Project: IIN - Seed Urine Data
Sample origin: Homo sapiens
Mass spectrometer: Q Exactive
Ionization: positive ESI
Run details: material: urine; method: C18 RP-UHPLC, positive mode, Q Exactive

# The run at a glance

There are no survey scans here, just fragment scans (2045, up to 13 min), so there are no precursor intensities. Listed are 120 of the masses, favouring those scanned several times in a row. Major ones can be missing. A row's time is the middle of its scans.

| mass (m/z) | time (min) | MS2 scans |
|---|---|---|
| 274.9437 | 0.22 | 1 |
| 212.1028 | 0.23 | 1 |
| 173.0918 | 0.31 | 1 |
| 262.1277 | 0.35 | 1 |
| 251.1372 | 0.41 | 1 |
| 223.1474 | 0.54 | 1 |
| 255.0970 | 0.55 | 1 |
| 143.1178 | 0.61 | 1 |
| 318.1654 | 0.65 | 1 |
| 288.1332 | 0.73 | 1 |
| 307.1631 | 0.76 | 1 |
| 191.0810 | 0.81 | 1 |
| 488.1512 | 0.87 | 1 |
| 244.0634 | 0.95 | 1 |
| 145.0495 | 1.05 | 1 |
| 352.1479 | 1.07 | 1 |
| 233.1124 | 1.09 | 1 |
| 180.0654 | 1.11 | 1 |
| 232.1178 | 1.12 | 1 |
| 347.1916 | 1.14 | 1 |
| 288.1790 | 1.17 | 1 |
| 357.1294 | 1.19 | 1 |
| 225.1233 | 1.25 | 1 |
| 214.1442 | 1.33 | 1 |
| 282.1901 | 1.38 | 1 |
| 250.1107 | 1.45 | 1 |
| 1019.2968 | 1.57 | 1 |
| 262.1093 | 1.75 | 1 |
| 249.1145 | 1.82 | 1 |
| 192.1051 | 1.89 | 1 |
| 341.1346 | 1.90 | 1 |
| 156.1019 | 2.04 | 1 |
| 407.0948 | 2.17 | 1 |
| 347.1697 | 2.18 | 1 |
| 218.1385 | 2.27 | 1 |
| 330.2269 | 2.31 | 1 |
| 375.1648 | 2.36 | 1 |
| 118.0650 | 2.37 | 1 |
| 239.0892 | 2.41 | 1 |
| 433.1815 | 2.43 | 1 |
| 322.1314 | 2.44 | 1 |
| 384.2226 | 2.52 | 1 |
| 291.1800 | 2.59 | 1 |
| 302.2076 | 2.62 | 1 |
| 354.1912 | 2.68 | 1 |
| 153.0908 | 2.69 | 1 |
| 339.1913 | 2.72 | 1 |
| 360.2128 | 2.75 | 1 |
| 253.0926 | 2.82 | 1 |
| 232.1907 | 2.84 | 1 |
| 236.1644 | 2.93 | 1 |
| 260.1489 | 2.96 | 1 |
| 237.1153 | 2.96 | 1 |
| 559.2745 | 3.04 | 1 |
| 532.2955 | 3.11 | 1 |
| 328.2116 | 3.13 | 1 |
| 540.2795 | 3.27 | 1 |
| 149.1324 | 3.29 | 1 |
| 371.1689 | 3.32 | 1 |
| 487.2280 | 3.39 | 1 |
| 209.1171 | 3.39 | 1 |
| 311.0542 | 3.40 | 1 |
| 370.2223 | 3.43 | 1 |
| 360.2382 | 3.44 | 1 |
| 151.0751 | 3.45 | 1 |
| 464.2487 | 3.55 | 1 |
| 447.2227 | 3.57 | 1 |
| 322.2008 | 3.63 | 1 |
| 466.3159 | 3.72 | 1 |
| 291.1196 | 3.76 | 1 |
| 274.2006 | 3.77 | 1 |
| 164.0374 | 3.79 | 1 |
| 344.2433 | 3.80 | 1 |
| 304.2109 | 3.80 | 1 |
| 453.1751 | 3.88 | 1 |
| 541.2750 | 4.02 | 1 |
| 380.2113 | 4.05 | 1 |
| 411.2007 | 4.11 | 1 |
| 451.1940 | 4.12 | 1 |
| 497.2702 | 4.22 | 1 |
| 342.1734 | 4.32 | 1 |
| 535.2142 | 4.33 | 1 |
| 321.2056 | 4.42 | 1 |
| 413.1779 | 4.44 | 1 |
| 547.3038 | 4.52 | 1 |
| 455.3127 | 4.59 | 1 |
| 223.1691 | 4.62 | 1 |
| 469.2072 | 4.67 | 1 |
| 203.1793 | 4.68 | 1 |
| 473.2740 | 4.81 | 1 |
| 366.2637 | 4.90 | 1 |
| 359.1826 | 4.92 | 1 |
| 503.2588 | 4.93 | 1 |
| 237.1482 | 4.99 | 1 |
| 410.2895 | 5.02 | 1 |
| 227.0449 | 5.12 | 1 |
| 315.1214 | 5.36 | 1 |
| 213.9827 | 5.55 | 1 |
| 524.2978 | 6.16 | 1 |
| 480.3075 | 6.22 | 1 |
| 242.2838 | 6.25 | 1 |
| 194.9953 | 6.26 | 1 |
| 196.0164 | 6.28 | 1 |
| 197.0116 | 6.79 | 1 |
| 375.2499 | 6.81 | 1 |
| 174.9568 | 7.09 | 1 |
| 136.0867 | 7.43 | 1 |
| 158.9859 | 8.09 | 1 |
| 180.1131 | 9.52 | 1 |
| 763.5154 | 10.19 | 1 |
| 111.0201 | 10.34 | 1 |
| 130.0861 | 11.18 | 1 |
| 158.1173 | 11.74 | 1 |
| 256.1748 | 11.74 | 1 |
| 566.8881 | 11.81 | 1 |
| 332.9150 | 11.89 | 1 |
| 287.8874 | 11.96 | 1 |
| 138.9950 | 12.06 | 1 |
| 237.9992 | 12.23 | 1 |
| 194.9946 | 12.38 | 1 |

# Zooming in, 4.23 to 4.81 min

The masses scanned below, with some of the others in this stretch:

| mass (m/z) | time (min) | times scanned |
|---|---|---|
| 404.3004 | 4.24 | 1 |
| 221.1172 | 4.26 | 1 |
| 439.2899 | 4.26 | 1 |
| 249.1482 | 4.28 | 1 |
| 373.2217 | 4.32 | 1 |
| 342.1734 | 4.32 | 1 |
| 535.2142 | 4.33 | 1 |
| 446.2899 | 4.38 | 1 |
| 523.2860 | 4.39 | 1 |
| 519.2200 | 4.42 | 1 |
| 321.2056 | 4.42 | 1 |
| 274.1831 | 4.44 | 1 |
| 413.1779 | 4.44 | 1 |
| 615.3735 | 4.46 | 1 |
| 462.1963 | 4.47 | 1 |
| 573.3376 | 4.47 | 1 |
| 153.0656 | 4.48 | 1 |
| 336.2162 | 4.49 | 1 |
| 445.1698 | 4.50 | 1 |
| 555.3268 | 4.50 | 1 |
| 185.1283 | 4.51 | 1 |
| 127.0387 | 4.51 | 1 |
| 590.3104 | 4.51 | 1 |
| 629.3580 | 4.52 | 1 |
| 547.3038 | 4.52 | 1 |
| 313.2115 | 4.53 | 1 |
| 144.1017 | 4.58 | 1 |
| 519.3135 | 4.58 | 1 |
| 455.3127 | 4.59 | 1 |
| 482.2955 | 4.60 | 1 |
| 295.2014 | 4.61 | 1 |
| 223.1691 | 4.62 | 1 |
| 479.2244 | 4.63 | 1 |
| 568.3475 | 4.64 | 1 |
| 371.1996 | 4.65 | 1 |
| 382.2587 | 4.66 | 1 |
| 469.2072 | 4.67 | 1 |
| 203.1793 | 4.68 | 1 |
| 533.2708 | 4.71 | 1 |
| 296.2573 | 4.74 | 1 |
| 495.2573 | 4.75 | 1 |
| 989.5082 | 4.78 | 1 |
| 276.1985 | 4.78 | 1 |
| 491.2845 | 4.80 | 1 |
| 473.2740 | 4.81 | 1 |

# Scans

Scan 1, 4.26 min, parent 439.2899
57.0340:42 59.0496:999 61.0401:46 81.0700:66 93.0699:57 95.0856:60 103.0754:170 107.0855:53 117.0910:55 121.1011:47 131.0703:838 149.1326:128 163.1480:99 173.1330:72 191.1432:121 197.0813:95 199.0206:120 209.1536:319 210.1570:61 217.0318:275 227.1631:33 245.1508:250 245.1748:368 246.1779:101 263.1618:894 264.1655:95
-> C21H43O9+; most likely C21H42O9 as [M+H]+. No structure assigned.
Assigned peaks:
  57.0340 = C3H5O+
  59.0496 = C3H7O+
  81.0700 = C6H9+
  93.0699 = C7H9+
  95.0856 = C7H11+
  103.0754 = C5H11O2+
  107.0855 = C8H11+
  117.0910 = C6H13O2+
  121.1011 = C9H13+
  131.0703 = C6H11O3+
  149.1326 = C11H17+
  163.1480 = C12H19+
  173.1330 = C13H17+
  191.1432 = C13H19O+
  197.0813 = C10H13O4+
  209.1536 = C13H21O2+
  245.1748 = C13H25O4+

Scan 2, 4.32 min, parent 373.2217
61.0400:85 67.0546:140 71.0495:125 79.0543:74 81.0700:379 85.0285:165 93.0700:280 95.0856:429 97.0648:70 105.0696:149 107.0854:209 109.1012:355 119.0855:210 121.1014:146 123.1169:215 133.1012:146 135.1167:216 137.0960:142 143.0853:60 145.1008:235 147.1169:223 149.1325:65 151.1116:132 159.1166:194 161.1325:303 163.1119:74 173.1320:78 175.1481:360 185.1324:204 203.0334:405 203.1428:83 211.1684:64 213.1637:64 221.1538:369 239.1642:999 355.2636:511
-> C19H33O7+; most likely C19H32O7 as [M+H]+. No structure assigned.
Assigned peaks:
  67.0546 = C5H7+
  71.0495 = C4H7O+
  79.0543 = C6H7+
  81.0700 = C6H9+
  85.0285 = C4H5O2+
  93.0700 = C7H9+
  95.0856 = C7H11+
  97.0648 = C6H9O+
  105.0696 = C8H9+
  107.0854 = C8H11+
  109.1012 = C8H13+
  119.0855 = C9H11+
  121.1014 = C9H13+
  123.1169 = C9H15+
  133.1012 = C10H13+
  135.1167 = C10H15+
  137.0960 = C9H13O+
  143.0853 = C11H11+
  145.1008 = C11H13+
  147.1169 = C11H15+
  149.1325 = C11H17+
  151.1116 = C10H15O+
  159.1166 = C12H15+
  161.1325 = C12H17+
  163.1119 = C11H15O+
  173.1320 = C13H17+
  175.1481 = C13H19+
  185.1324 = C14H17+
  203.1428 = C14H19O+
  211.1684 = C13H23O2+
  213.1637 = C16H21+
  221.1538 = C14H21O2+
  239.1642 = C14H23O3+

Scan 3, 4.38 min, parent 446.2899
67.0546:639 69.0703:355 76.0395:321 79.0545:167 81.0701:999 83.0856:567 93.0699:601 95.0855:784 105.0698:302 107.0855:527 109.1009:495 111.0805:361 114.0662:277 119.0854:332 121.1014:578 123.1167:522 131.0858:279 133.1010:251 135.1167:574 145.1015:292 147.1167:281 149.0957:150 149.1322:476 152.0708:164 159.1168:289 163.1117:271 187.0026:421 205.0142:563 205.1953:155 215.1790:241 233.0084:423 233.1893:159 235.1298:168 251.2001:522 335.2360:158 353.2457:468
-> Ion formula C26H40NO5+; adduct and structure open. A better scan would help confirm this.
Assigned peaks:
  67.0546 = C5H7+
  69.0703 = C5H9+
  76.0395 = C2H6NO2+
  79.0545 = C6H7+
  81.0701 = C6H9+
  83.0856 = C6H11+
  93.0699 = C7H9+
  95.0855 = C7H11+
  105.0698 = C8H9+
  107.0855 = C8H11+
  109.1009 = C8H13+
  111.0805 = C7H11O+
  119.0854 = C9H11+
  121.1014 = C9H13+
  123.1167 = C9H15+
  131.0858 = C10H11+
  133.1010 = C10H13+
  135.1167 = C10H15+
  145.1015 = C11H13+
  147.1167 = C11H15+
  149.0957 = C10H13O+
  149.1322 = C11H17+
  152.0708 = C8H10NO2+
  159.1168 = C12H15+
  163.1117 = C11H15O+
  205.1953 = C15H25+
  215.1790 = C16H23+
  233.1893 = C16H25O+
  251.2001 = C16H27O2+
  335.2360 = C24H31O+

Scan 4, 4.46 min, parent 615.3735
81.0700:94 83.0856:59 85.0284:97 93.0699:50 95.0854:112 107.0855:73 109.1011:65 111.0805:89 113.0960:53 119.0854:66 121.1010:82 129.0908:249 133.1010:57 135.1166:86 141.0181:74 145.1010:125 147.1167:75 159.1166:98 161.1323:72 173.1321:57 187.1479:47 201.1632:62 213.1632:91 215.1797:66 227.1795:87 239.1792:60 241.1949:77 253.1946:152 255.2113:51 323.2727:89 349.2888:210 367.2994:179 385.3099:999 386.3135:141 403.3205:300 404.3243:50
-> C32H55O11+; most likely C32H54O11 as [M+H]+. No structure assigned. Class: Steroids and steroid derivatives.
Assigned peaks:
  81.0700 = C6H9+
  83.0856 = C6H11+
  85.0284 = C4H5O2+
  93.0699 = C7H9+
  95.0854 = C7H11+
  107.0855 = C8H11+
  109.1011 = C8H13+
  111.0805 = C7H11O+
  113.0960 = C7H13O+
  119.0854 = C9H11+
  121.1010 = C9H13+
  129.0908 = C7H13O2+
  133.1010 = C10H13+
  135.1166 = C10H15+
  141.0181 = C6H5O4+
  145.1010 = C11H13+
  147.1167 = C11H15+
  159.1166 = C12H15+
  161.1323 = C12H17+
  173.1321 = C13H17+
  187.1479 = C14H19+
  201.1632 = C15H21+
  213.1632 = C16H21+
  215.1797 = C16H23+
  227.1795 = C17H23+
  239.1792 = C18H23+
  241.1949 = C18H25+
  253.1946 = C19H25+
  255.2113 = C19H27+
  323.2727 = C24H35+
  385.3099 = C26H41O2+
  403.3205 = C26H43O3+

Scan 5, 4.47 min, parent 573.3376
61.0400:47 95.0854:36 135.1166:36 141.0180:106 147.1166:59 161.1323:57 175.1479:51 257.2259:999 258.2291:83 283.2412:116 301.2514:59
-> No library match. Tentative formulas, best first: C28H49N2O10+ 0.50. Low-mass fragments fit 161.1323 C12H17+, 147.1166 C11H15+.

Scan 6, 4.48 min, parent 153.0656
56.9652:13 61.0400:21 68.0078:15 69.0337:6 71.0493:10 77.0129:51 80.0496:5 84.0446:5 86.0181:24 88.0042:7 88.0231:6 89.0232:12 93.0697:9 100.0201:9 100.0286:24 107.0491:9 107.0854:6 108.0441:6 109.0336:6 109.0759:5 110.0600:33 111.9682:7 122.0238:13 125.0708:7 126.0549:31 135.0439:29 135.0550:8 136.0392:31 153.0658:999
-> [M+H]+ of C7H8N2O2, probably N1-Methyl-2-pyridone-5-carboxamide, Cn1cc(C(N)=O)ccc1=O.
Possible structures for C7H8N2O2 [M+H]+ (probability):
  N1-Methyl-2-pyridone-5-carboxamide, Cn1cc(C(N)=O)ccc1=O, p=86%
  none of these, p=14%
Assigned peaks:
  69.0337 = C4H5O+
  71.0493 = C4H7O+
  77.0129 = C4HN2+
  80.0496 = C5H6N+
  84.0446 = C4H6NO+
  108.0441 = C6H6NO+
  109.0759 = C6H9N2+
  110.0600 = C6H8NO+
  122.0238 = C6H4NO2+
  125.0708 = C6H9N2O+
  126.0549 = C6H8NO2+
  135.0550 = C7H7N2O+
  136.0392 = C7H6NO2+
  153.0658 = C7H9N2O2+ precursor

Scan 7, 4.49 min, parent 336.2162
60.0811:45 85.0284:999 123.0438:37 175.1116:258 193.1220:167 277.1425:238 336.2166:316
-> Best ion formula, uncertain: C19H30NO4+.
Assigned peaks:
  60.0811 = C3H10N+
  85.0284 = C4H5O2+
  175.1116 = C12H15O+
  193.1220 = C12H17O2+
  277.1425 = C16H21O4+
  336.2166 = C19H30NO4+ precursor

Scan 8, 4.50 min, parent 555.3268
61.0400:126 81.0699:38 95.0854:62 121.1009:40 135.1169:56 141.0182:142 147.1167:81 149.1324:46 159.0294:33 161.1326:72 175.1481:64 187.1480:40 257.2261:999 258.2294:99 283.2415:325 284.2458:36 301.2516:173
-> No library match. Tentative formulas, best first: C28H47N2O9+ 0.55. Under C28H47N2O9+: fragments: 301.2516 C21H33O+, 283.2415 C21H31+, 257.2261 C19H29+, 175.1481 C13H19+, 161.1326 C12H17+, 149.1324 C11H17+, 147.1167 C11H15+, 141.0182 C6H5O4+, 135.1169 C10H15+, 121.1009 C9H13+, 95.0854 C7H11+.

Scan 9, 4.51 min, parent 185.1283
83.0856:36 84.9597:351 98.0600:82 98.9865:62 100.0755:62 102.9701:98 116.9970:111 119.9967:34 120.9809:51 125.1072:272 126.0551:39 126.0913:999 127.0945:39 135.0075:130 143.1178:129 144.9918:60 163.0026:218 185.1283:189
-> C9H17N2O2+; most likely C9H16N2O2 as [M+H]+. No structure assigned.
Possible structures for C9H16N2O2 [M+H]+ (probability):
  N-[3-(2-oxopyrrolidin-1-yl)propyl]acetamide, CC(=O)NCCCN1CCCC1=O, p=46%
  none of these, p=54%
Assigned peaks:
  98.0600 = C5H8NO+
  100.0755 = C5H10NO+
  125.1072 = C7H13N2+
  126.0913 = C7H12NO+
  143.1178 = C7H15N2O+
  185.1283 = C9H17N2O2+ precursor

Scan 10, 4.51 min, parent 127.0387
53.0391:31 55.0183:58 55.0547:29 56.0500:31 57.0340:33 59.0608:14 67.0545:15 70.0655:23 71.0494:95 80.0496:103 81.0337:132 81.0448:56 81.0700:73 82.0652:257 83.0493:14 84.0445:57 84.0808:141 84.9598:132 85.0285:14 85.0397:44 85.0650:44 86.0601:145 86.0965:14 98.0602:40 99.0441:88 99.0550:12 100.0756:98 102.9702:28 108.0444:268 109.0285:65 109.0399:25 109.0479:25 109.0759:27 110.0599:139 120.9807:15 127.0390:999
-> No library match. No formula scored well. Precursor loses H2O to 109.0285, CO to 99.0441, CH2O2 to 81.0337, C2H2O3 to 53.0391. Low-mass fragments fit 109.0285 C6H5O2+, 99.0441 C5H7O2+, 85.0397 C3H5N2O+, 85.0285 C4H5O2+, 83.0493 C5H7O+, 81.0448 C4H5N2+, 81.0337 C5H5O+, 71.0494 C4H7O+, 67.0545 C5H7+, 57.0340 C3H5O+, 55.0547 C4H7+, 55.0183 C3H3O+, 53.0391 C4H5+.

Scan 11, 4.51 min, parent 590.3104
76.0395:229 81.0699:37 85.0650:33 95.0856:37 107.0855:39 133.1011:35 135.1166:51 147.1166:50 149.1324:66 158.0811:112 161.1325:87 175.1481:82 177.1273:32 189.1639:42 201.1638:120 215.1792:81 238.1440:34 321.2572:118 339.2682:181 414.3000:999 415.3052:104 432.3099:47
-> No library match. Tentative formulas, best first: C35H44NO7+ 0.60; C27H48N3O9S+ 0.29. Under C35H44NO7+: assigned ions: 339.2682 C24H35O+, 321.2572 C24H33+, 215.1792 C16H23+, 201.1638 C15H21+, 189.1639 C14H21+, 175.1481 C13H19+, 161.1325 C12H17+, 158.0811 C7H12NO3+, 149.1324 C11H17+, 147.1166 C11H15+, 135.1166 C10H15+, 76.0395 C2H6NO2+.

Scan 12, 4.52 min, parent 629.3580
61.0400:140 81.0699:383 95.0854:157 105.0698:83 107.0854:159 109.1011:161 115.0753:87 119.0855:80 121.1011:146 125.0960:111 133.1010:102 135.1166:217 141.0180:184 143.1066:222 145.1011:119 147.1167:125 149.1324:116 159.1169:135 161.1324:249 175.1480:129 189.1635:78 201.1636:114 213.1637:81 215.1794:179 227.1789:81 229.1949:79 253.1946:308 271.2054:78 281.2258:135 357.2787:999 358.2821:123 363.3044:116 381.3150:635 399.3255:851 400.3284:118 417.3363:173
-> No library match. Tentative formulas, best first: C38H49N2O6+ 0.17. Low-mass fragments fit 161.1324 C12H17+, 159.1169 C12H15+, 149.1324 C11H17+, 147.1167 C11H15+, 145.1011 C11H13+, 143.1066 C8H15O2+, 135.1166 C10H15+, 133.1010 C10H13+, 125.0960 C8H13O+, 121.1011 C9H13+, 119.0855 C9H11+, 115.0753 C6H11O2+, 109.1011 C8H13+, 107.0854 C8H11+, 105.0698 C8H9+, 95.0854 C7H11+, 81.0699 C6H9+.

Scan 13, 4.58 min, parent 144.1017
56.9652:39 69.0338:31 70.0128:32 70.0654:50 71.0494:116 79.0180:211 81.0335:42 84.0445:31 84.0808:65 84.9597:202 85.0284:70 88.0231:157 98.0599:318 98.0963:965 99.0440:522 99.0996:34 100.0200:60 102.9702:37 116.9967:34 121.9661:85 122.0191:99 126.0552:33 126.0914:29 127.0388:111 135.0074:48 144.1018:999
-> Ion formula C7H14NO2+; adduct and structure open.
Assigned peaks:
  70.0654 = C4H8N+
  71.0494 = C4H7O+
  79.0180 = C5H3O+
  81.0335 = C5H5O+
  84.0808 = C5H10N+
  85.0284 = C4H5O2+
  98.0599 = C5H8NO+
  98.0963 = C6H12N+
  99.0440 = C5H7O2+
  144.1018 = C7H14NO2+ precursor

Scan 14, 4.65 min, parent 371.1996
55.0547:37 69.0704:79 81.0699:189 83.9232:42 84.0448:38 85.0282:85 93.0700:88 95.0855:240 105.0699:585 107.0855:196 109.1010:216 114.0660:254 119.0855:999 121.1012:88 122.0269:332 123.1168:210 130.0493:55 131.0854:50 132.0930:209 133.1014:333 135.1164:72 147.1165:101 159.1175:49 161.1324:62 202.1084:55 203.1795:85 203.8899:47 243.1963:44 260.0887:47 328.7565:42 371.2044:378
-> Best ion formula, uncertain: C18H31N2O4S+. This ion alone may not settle the call.
Assigned peaks:
  69.0704 = C5H9+
  81.0699 = C6H9+
  85.0282 = C4H5O2+
  93.0700 = C7H9+
  95.0855 = C7H11+
  105.0699 = C8H9+
  107.0855 = C8H11+
  109.1010 = C8H13+
  119.0855 = C9H11+
  121.1012 = C9H13+
  122.0269 = C3H8NO2S+
  123.1168 = C9H15+
  130.0493 = C5H8NO3+
  131.0854 = C10H11+
  132.0930 = C10H12+•
  133.1014 = C10H13+
  135.1164 = C10H15+
  147.1165 = C11H15+
  159.1175 = C12H15+
  161.1324 = C12H17+
  203.1795 = C15H23+
  243.1963 = C14H27O3+

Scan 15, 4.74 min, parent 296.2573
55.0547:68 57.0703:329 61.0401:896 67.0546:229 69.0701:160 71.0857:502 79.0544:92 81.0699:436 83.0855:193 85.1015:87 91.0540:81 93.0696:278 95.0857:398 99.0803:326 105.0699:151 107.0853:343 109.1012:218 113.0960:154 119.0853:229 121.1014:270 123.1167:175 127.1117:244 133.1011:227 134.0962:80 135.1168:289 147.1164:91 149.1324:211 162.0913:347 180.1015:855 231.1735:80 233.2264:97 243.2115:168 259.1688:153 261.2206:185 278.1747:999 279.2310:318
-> C18H34NO2+; most likely C18H30O2 as [M+NH4]+. No structure assigned.
Assigned peaks:
  55.0547 = C4H7+
  57.0703 = C4H9+
  67.0546 = C5H7+
  69.0701 = C5H9+
  71.0857 = C5H11+
  79.0544 = C6H7+
  81.0699 = C6H9+
  83.0855 = C6H11+
  85.1015 = C6H13+
  91.0540 = C7H7+
  93.0696 = C7H9+
  95.0857 = C7H11+
  99.0803 = C6H11O+
  105.0699 = C8H9+
  107.0853 = C8H11+
  109.1012 = C8H13+
  113.0960 = C7H13O+
  119.0853 = C9H11+
  121.1014 = C9H13+
  123.1167 = C9H15+
  127.1117 = C8H15O+
  133.1011 = C10H13+
  135.1168 = C10H15+
  147.1164 = C11H15+
  149.1324 = C11H17+
  233.2264 = C17H29+
  243.2115 = C18H27+
  261.2206 = C18H29O+
  279.2310 = C18H31O2+

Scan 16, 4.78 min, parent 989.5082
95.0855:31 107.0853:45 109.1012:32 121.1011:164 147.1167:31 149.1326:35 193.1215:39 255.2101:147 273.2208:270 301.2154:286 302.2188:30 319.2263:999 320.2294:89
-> Best ion formula, uncertain: C52H77O18+. This ion alone may not settle the call.
Assigned peaks:
  107.0853 = C8H11+
  121.1011 = C9H13+
  255.2101 = C19H27+
  273.2208 = C19H29O+
  301.2154 = C20H29O2+
  319.2263 = C20H31O3+

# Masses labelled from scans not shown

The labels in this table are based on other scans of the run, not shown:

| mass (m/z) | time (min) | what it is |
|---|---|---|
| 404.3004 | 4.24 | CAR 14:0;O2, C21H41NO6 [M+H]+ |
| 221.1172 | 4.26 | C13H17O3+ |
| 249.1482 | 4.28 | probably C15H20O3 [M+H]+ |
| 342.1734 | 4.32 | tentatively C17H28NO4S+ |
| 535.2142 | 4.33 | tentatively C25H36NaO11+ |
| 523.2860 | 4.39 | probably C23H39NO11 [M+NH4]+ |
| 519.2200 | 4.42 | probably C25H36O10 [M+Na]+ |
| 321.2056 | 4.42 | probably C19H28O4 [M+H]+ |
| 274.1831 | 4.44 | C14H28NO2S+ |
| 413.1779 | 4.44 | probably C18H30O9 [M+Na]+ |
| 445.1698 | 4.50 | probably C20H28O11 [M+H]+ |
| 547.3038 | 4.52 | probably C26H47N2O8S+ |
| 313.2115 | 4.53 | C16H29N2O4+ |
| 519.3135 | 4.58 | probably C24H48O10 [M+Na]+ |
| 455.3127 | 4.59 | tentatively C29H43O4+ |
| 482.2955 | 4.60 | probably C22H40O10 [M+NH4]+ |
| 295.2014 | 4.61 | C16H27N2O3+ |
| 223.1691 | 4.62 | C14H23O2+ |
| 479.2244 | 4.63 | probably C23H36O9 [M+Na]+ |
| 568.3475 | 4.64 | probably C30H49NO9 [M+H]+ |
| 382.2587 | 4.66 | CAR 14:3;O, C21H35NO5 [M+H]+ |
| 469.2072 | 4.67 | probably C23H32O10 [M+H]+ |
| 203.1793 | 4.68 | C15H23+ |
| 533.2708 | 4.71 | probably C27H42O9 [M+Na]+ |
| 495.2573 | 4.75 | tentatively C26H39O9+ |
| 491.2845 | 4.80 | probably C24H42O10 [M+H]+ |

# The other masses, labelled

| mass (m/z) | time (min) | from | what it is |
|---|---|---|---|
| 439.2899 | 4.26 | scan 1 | probably C21H42O9 [M+H]+ |
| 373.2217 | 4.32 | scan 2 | probably C19H32O7 [M+H]+ |
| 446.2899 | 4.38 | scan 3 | probably C26H40NO5+ |
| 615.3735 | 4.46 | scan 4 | probably C32H54O11 [M+H]+ |
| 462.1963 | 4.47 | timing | probably [M+NH4]+ of the molecule that gives 445.1698 (C20H28O11) |
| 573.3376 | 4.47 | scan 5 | not assigned |
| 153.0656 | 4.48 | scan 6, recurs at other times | likely N1-Methyl-2-pyridone-5-carboxamide, C7H8N2O2 [M+H]+ (perhaps background, or a peak's tail) |
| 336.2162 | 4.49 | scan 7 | tentatively C19H30NO4+ |
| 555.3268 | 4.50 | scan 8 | not assigned |
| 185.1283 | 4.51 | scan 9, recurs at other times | probably C9H16N2O2 [M+H]+ (perhaps background, or a peak's tail) |
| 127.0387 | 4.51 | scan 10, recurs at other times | not assigned (perhaps background, or a peak's tail) |
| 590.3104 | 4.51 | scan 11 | not assigned |
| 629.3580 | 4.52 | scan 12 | not assigned |
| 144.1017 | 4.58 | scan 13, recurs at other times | C7H14NO2+ (perhaps background, or a peak's tail) |
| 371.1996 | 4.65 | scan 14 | tentatively C18H31N2O4S+ |
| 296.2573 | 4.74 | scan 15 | probably C18H30O2 [M+NH4]+ |
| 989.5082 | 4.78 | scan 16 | tentatively C52H77O18+ |
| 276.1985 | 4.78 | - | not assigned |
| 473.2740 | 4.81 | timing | probably [M+H-H2O]+ of the molecule that gives 491.2845 (C24H42O10) |

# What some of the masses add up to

- At 4.50 min, 2 masses probably come from one molecule, C20H28O11: 445.1698 [M+H]+ and 462.1963 [M+NH4]+.
- At 4.80 min, 2 masses probably come from one molecule, C24H42O10: 491.2845 [M+H]+ and 473.2740 [M+H-H2O]+.